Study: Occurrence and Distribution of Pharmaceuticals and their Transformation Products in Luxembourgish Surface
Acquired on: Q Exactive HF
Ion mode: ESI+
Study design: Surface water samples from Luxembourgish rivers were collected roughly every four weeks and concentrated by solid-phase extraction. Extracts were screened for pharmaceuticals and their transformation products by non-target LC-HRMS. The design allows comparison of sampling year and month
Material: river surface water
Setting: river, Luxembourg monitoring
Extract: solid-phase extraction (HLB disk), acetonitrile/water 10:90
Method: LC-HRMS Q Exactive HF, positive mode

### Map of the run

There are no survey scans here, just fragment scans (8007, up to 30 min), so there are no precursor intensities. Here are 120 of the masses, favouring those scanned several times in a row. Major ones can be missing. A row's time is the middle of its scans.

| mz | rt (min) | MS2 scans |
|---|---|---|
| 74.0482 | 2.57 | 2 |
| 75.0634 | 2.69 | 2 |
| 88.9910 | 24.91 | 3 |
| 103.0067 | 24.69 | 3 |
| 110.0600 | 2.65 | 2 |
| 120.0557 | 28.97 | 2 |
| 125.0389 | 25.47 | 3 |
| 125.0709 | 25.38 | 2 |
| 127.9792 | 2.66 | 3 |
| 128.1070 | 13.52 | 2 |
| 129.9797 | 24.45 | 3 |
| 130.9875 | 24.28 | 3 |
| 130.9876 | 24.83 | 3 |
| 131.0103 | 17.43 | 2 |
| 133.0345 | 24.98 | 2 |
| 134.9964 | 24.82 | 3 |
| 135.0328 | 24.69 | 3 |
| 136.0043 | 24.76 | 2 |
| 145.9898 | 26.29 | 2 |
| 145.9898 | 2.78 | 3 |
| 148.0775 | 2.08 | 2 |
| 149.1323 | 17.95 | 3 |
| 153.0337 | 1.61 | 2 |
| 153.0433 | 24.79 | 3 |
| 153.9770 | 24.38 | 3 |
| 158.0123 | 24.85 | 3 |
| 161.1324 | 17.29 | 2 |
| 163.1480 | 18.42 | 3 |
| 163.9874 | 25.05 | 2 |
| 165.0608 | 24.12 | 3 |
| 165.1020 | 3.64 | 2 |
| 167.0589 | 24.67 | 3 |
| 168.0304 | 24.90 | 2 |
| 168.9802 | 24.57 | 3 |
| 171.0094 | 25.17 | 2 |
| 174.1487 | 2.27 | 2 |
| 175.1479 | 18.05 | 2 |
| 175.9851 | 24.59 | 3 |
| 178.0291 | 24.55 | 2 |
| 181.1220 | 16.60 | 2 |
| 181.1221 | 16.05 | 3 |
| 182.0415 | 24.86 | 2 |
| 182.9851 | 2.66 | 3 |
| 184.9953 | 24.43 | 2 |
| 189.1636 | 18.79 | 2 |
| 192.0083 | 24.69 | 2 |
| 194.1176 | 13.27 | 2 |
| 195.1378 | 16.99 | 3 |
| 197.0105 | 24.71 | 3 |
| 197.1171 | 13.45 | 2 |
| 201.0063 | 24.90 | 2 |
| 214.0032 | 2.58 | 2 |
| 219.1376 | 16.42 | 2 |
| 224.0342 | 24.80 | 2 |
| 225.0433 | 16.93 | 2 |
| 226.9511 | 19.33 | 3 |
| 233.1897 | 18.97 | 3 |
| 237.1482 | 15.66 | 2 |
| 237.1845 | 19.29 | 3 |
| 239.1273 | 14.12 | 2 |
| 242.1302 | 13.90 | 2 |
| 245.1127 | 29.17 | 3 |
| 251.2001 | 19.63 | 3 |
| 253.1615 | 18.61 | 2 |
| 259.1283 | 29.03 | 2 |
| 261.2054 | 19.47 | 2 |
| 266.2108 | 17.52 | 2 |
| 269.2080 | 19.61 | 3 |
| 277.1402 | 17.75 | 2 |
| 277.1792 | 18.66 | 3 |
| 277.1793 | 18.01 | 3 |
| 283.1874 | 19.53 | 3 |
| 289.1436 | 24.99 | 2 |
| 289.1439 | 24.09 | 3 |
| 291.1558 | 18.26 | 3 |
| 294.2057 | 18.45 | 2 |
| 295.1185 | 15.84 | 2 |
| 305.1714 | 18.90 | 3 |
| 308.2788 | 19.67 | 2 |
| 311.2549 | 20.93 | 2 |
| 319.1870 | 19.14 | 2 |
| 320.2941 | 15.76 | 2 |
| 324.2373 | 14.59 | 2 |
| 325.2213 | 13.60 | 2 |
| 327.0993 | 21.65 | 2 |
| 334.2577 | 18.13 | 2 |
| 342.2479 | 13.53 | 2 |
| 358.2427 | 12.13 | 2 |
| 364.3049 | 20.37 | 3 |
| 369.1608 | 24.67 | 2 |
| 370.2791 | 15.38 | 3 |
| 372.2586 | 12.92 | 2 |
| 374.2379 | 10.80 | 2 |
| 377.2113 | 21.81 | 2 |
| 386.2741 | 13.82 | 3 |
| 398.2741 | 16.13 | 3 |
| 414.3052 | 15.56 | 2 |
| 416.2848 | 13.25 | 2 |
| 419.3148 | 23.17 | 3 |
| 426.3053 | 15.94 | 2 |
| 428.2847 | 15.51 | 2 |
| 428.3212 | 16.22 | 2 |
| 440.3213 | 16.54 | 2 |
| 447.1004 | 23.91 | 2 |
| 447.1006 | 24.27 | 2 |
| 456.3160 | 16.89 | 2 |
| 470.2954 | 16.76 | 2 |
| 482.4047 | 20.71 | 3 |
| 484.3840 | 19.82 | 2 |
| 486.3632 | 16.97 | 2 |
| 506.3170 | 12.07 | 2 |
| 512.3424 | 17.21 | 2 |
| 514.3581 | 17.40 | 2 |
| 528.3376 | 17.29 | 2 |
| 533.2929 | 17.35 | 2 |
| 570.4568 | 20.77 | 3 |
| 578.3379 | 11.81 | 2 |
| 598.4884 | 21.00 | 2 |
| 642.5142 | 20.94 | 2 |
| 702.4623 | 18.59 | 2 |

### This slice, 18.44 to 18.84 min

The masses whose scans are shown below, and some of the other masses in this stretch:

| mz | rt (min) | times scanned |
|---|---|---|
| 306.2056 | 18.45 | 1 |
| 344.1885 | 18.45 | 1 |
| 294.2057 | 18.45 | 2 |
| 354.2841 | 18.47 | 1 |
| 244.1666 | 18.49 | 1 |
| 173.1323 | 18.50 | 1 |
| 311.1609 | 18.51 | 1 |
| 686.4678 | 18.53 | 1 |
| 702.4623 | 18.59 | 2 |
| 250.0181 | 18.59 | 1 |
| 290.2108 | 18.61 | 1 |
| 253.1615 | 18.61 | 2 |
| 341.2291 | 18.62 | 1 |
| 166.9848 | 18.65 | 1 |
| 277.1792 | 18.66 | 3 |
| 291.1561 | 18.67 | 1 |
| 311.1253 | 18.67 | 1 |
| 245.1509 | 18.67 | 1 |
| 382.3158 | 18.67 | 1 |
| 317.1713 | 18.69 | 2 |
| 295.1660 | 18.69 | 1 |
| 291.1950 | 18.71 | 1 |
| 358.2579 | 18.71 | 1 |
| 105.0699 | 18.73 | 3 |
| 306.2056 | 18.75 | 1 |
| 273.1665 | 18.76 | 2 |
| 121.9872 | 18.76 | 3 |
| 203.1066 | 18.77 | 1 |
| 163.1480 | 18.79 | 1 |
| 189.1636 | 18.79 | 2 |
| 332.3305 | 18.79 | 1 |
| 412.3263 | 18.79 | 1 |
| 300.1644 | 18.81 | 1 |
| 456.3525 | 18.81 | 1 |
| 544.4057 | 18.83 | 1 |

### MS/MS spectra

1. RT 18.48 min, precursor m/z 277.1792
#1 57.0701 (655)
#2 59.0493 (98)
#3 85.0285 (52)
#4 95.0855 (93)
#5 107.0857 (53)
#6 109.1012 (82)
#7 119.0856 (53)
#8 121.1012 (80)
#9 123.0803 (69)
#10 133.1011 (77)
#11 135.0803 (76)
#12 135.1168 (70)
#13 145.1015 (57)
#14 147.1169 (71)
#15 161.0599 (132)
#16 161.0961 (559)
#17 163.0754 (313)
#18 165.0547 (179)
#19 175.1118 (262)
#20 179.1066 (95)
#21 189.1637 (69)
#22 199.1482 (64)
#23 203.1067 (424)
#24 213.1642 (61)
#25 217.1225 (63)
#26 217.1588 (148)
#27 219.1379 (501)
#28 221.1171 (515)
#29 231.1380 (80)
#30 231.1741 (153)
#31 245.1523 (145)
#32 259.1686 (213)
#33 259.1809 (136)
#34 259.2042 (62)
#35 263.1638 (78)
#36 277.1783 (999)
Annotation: The ion is C17H25O3+.
Peak assignments: m/z 57.0701 C4H9+; m/z 59.0493 C3H7O+; m/z 85.0285 C4H5O2+; m/z 95.0855 C7H11+; m/z 107.0857 C8H11+; m/z 109.1012 C8H13+; m/z 119.0856 C9H11+; m/z 121.1012 C9H13+; m/z 123.0803 C8H11O+; m/z 133.1011 C10H13+; m/z 135.0803 C9H11O+; m/z 135.1168 C10H15+; m/z 145.1015 C11H13+; m/z 147.1169 C11H15+; m/z 161.0599 C10H9O2+; m/z 161.0961 C11H13O+; m/z 163.0754 C10H11O2+; m/z 165.0547 C9H9O3+; m/z 175.1118 C12H15O+; m/z 179.1066 C11H15O2+; m/z 189.1637 C14H21+; m/z 199.1482 C15H19+; m/z 203.1067 C13H15O2+; m/z 213.1642 C16H21+; m/z 217.1225 C14H17O2+; m/z 217.1588 C15H21O+; m/z 219.1379 C14H19O2+; m/z 221.1171 C13H17O3+; m/z 231.1380 C15H19O2+; m/z 231.1741 C16H23O+; m/z 245.1523 C16H21O2+; m/z 259.1686 C17H23O2+; m/z 263.1638 C16H23O3+; m/z 277.1783 C17H25O3+ (precursor)

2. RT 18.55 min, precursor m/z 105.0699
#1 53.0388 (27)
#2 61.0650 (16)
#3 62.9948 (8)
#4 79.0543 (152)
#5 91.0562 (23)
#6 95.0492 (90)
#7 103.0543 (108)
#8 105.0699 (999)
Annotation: The ion is C8H9+.

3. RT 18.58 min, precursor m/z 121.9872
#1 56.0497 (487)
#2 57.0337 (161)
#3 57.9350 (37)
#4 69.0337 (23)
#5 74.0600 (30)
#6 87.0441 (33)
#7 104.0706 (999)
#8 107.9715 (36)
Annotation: Reads as inorganic or metal-containing ion. A better scan would help confirm this.

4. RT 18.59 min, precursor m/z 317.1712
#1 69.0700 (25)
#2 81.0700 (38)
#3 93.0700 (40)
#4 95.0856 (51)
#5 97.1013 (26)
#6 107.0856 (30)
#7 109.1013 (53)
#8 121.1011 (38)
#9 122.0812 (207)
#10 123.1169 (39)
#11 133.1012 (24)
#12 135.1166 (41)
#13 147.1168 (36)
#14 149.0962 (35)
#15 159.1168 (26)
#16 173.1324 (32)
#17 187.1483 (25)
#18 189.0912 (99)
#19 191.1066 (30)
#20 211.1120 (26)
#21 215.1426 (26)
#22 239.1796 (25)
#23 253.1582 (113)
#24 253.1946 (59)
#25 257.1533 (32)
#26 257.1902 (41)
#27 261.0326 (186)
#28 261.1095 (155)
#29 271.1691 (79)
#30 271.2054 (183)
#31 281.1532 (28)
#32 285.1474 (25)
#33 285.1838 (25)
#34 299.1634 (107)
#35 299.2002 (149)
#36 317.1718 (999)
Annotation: Best ion formula, uncertain: C17H26NaO4+. A better scan would help confirm this.
Peak assignments: m/z 69.0700 C5H9+; m/z 81.0700 C6H9+; m/z 93.0700 C7H9+; m/z 95.0856 C7H11+; m/z 97.1013 C7H13+; m/z 107.0856 C8H11+; m/z 109.1013 C8H13+; m/z 121.1011 C9H13+; m/z 123.1169 C9H15+; m/z 133.1012 C10H13+; m/z 135.1166 C10H15+; m/z 147.1168 C11H15+; m/z 149.0962 C10H13O+; m/z 159.1168 C12H15+; m/z 173.1324 C13H17+; m/z 187.1483 C14H19+; m/z 189.0912 C12H13O2+; m/z 191.1066 C12H15O2+; m/z 211.1120 C15H15O+; m/z 215.1426 C15H19O+; m/z 253.1582 C16H22NaO+; m/z 257.1533 C17H21O2+; m/z 261.1095 C13H18NaO4+; m/z 285.1474 C16H22NaO3+; m/z 299.1634 C17H24NaO3+; m/z 317.1718 C17H26NaO4+ (precursor)

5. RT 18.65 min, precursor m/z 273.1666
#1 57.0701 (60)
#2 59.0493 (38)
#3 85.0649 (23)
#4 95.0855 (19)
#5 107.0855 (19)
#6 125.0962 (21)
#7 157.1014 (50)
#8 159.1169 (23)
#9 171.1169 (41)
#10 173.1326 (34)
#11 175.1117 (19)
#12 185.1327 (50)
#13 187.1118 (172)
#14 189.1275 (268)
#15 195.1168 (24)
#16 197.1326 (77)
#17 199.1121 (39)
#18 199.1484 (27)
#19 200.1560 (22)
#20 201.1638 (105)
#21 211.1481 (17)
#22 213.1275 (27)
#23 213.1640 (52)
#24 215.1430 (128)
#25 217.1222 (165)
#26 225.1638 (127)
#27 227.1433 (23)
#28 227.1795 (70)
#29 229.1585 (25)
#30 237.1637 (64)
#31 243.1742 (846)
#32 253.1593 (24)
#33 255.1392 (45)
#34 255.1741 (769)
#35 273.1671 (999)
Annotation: Neutral losses: CH4S to 225.1638. Low-mass fragments fit 157.1014 C12H13+, 57.0701 C4H9+.

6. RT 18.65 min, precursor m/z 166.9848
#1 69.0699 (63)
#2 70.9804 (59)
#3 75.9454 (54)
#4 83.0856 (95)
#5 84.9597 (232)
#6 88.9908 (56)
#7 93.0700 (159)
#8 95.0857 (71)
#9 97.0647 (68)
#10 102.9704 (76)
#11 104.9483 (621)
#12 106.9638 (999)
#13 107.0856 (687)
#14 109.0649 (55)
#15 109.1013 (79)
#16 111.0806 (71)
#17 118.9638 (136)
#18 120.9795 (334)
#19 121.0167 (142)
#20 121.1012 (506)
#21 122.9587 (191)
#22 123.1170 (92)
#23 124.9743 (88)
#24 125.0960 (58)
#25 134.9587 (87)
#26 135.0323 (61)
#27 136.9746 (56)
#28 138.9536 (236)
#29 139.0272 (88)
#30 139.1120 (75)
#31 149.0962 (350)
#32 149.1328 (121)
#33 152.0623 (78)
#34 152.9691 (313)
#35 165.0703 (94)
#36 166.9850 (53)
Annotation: Probably not a sample metabolite as such: nickel adduct ion, NiC3H9O4+.

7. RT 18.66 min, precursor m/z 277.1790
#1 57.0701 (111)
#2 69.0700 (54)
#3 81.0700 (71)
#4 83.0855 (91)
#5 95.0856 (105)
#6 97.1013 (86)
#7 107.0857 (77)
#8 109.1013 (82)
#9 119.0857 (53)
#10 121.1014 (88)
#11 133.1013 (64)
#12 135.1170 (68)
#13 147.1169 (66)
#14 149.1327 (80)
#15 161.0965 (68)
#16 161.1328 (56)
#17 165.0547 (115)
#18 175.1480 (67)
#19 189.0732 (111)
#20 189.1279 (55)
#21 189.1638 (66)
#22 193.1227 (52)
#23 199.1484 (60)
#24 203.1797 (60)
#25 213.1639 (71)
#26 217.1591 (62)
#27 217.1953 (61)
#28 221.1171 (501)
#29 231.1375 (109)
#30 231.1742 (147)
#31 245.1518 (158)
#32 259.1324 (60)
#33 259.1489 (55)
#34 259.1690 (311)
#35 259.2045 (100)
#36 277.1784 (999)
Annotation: Ion C17H25O3+, likely [M+H]+ of C17H24O3; structure open.
Peak assignments: m/z 57.0701 C4H9+; m/z 69.0700 C5H9+; m/z 81.0700 C6H9+; m/z 83.0855 C6H11+; m/z 95.0856 C7H11+; m/z 97.1013 C7H13+; m/z 107.0857 C8H11+; m/z 109.1013 C8H13+; m/z 119.0857 C9H11+; m/z 121.1014 C9H13+; m/z 133.1013 C10H13+; m/z 135.1170 C10H15+; m/z 147.1169 C11H15+; m/z 149.1327 C11H17+; m/z 161.0965 C11H13O+; m/z 161.1328 C12H17+; m/z 165.0547 C9H9O3+; m/z 175.1480 C13H19+; m/z 189.1279 C13H17O+; m/z 189.1638 C14H21+; m/z 193.1227 C12H17O2+; m/z 199.1484 C15H19+; m/z 203.1797 C15H23+; m/z 213.1639 C16H21+; m/z 217.1591 C15H21O+; m/z 221.1171 C13H17O3+; m/z 231.1375 C15H19O2+; m/z 231.1742 C16H23O+; m/z 259.1690 C17H23O2+; m/z 277.1784 C17H25O3+ (precursor)
Chance of each structure for C17H24O3 [M+H]+: 44% 3,5-Di-tert-butyl-4-hydroxycinnamic acid, (E)-, CC(C)(C)c1cc(C=CC(=O)O)cc(C(C)(C)C)c1O; 56% other

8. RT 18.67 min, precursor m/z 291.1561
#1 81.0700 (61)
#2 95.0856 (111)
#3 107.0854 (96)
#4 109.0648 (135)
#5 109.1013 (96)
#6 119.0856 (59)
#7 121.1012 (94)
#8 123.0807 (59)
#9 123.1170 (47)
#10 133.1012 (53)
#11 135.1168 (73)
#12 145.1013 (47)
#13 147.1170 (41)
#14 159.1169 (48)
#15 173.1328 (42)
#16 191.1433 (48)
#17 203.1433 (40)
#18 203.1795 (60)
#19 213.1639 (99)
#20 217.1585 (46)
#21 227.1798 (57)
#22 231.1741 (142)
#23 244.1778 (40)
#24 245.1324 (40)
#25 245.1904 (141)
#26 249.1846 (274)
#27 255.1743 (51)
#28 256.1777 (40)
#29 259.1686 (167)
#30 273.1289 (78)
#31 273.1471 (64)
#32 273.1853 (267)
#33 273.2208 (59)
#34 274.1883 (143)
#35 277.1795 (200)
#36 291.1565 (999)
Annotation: Best ion formula, uncertain: C15H24NaO4+. A better scan would help confirm this.

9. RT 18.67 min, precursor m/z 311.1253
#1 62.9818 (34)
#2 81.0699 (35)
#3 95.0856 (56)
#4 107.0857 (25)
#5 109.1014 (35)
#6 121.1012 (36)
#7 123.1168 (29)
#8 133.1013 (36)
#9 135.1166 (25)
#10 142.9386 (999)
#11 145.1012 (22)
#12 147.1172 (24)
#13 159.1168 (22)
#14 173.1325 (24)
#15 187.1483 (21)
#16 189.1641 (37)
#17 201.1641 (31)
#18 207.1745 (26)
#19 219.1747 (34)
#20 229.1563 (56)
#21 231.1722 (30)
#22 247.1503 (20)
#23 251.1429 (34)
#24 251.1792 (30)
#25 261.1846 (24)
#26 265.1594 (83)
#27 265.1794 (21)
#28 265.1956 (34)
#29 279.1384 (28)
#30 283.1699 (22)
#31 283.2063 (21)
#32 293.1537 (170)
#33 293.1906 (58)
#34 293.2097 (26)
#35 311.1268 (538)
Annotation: Best ion formula, uncertain: C19H19O4+. The call may need more than this one scan.

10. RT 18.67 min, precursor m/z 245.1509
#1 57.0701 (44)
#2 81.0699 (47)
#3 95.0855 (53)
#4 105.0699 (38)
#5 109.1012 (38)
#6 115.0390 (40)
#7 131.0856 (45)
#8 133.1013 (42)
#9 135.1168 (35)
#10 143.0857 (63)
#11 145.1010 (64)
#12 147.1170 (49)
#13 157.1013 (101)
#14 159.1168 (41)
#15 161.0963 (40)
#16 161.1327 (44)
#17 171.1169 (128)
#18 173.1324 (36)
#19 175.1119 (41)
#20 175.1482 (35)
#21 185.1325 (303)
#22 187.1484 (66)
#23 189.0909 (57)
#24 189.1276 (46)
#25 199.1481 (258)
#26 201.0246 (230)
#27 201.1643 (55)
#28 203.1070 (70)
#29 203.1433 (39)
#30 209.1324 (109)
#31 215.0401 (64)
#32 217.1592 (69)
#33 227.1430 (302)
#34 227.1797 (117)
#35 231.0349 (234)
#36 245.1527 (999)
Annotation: The ion is C14H22NaO2+. Another ion of the same compound would help confirm this.

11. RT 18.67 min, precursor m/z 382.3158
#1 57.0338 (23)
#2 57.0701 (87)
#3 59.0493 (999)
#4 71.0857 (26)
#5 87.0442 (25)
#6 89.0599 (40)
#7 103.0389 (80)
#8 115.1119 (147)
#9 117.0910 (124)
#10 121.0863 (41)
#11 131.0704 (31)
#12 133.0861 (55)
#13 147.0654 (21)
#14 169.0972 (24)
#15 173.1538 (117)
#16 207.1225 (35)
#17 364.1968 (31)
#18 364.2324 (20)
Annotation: Ion C19H44NO6+, likely [M+NH4]+ of C19H40O6; structure open.
Peak assignments: m/z 57.0701 C4H9+; m/z 59.0493 C3H7O+; m/z 89.0599 C4H9O2+; m/z 103.0389 C4H7O3+; m/z 115.1119 C7H15O+; m/z 117.0910 C6H13O2+; m/z 121.0863 C5H13O3+; m/z 133.0861 C6H13O3+; m/z 173.1538 C10H21O2+
Chance of each structure for C19H40O6 [M+NH4]+: 21% 5,8,11,14-tetramethyl-4,7,10,13,16-pentaoxaicosan-2-ol, CCCCOCC(C)OCC(C)OCC(C)OCC(C)OCC(C)O; 10% CCCCOC(C)COC(C)COC(C)COC(C)COC(C)CO; 6% CC(C)COC(C)COC(C)COC(C)COC(C)COC(C)CO; 63% other

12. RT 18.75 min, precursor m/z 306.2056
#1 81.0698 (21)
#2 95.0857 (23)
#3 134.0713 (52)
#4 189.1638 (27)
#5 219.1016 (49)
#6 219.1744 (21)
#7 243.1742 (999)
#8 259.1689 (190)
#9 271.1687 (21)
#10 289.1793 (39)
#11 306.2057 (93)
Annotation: Best ion formula, uncertain: C18H28NO3+.
Peak assignments: m/z 219.1016 C13H15O3+; m/z 243.1742 C17H23O+; m/z 259.1689 C17H23O2+; m/z 306.2057 C18H28NO3+ (precursor)

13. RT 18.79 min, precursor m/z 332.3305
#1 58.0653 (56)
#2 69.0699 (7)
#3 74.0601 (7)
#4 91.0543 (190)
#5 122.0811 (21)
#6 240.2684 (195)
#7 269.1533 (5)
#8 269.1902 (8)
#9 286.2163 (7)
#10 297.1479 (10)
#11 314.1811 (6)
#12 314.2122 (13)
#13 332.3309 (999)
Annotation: Benzyl-dimethyl-tetradecylammonium, CCCCCCCCCCCCCC[N+](C)(C)Cc1ccccc1 or a close isomer (C23H42N, [M]+).
Peak assignments: m/z 58.0653 C3H8N+; m/z 91.0543 C7H7+; m/z 240.2684 C16H34N+; m/z 332.3309 C23H42N+ (precursor)

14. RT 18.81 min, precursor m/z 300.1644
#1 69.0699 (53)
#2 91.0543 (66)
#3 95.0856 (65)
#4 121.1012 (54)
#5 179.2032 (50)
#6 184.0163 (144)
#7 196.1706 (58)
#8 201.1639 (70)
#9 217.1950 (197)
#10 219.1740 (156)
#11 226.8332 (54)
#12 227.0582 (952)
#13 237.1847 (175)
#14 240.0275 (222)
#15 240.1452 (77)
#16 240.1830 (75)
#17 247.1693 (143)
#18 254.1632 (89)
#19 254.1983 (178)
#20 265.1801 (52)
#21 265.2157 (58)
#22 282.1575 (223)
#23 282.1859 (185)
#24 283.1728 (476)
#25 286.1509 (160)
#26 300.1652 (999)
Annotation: Low-mass fragments fit 121.1012 C9H13+, 95.0856 C7H11+, 91.0543 C7H7+, 69.0699 C5H9+.

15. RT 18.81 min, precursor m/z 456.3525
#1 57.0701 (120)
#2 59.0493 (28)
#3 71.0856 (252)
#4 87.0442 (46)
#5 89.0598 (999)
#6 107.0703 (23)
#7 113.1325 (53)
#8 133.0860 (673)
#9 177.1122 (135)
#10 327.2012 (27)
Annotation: Ion C22H50NO8+, likely [M+NH4]+ of C22H46O8; structure open.
Peak assignments: m/z 57.0701 C4H9+; m/z 71.0856 C5H11+; m/z 87.0442 C4H7O2+; m/z 89.0598 C4H9O2+; m/z 113.1325 C8H17+; m/z 133.0860 C6H13O3+; m/z 177.1122 C8H17O4+
Chance of each structure for C22H46O8 [M+NH4]+: 47% CCCCCCCCOCCOCCOCCOCCOCCOCCOCCO; 9% CCCCC(CC)COCCOCCOCCOCCOCCOCCOCCO; 44% other

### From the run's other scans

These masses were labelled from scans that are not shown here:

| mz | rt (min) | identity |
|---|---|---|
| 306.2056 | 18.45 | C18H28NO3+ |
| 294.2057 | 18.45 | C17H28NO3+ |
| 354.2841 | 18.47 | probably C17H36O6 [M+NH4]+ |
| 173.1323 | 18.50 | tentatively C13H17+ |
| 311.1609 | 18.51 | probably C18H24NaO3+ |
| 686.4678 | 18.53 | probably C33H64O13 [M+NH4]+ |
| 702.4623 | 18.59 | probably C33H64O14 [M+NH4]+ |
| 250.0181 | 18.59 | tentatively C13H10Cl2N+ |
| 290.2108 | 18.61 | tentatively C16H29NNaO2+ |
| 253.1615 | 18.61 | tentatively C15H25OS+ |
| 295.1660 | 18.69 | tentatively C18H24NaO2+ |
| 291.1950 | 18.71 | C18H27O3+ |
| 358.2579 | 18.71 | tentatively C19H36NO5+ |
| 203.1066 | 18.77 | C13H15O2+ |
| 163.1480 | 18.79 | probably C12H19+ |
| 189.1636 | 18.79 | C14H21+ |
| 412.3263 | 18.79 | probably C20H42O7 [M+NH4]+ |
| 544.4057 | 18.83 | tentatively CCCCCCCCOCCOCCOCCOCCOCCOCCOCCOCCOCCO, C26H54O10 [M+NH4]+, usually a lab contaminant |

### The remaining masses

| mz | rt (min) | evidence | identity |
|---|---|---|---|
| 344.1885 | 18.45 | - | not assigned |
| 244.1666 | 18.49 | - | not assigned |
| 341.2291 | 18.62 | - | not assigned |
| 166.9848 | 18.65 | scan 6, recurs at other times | probably a nickel adduct ion (perhaps background, or a peak's tail) |
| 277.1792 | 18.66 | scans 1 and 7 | probably C17H24O3 [M+H]+ |
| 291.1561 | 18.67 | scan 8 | tentatively C15H24NaO4+ |
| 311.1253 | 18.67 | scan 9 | tentatively C19H19O4+ |
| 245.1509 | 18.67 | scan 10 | probably C14H22NaO2+ |
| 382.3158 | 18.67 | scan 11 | probably C19H40O6 [M+NH4]+ |
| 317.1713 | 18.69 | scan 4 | tentatively C17H26NaO4+ |
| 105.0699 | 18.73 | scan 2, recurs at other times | probably C8H9+ (perhaps background, or a peak's tail) |
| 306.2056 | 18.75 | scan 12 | tentatively C18H28NO3+ |
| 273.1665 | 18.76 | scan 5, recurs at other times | not assigned (perhaps background, or a peak's tail) |
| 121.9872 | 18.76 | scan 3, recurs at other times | probably an inorganic or metal-containing ion (perhaps background, or a peak's tail) |
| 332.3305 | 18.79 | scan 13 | Benzyl-dimethyl-tetradecylammonium or an isomer, C23H42N [M]+, usually a lab contaminant |
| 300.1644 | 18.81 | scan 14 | not assigned |
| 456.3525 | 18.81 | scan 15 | probably C22H46O8 [M+NH4]+ |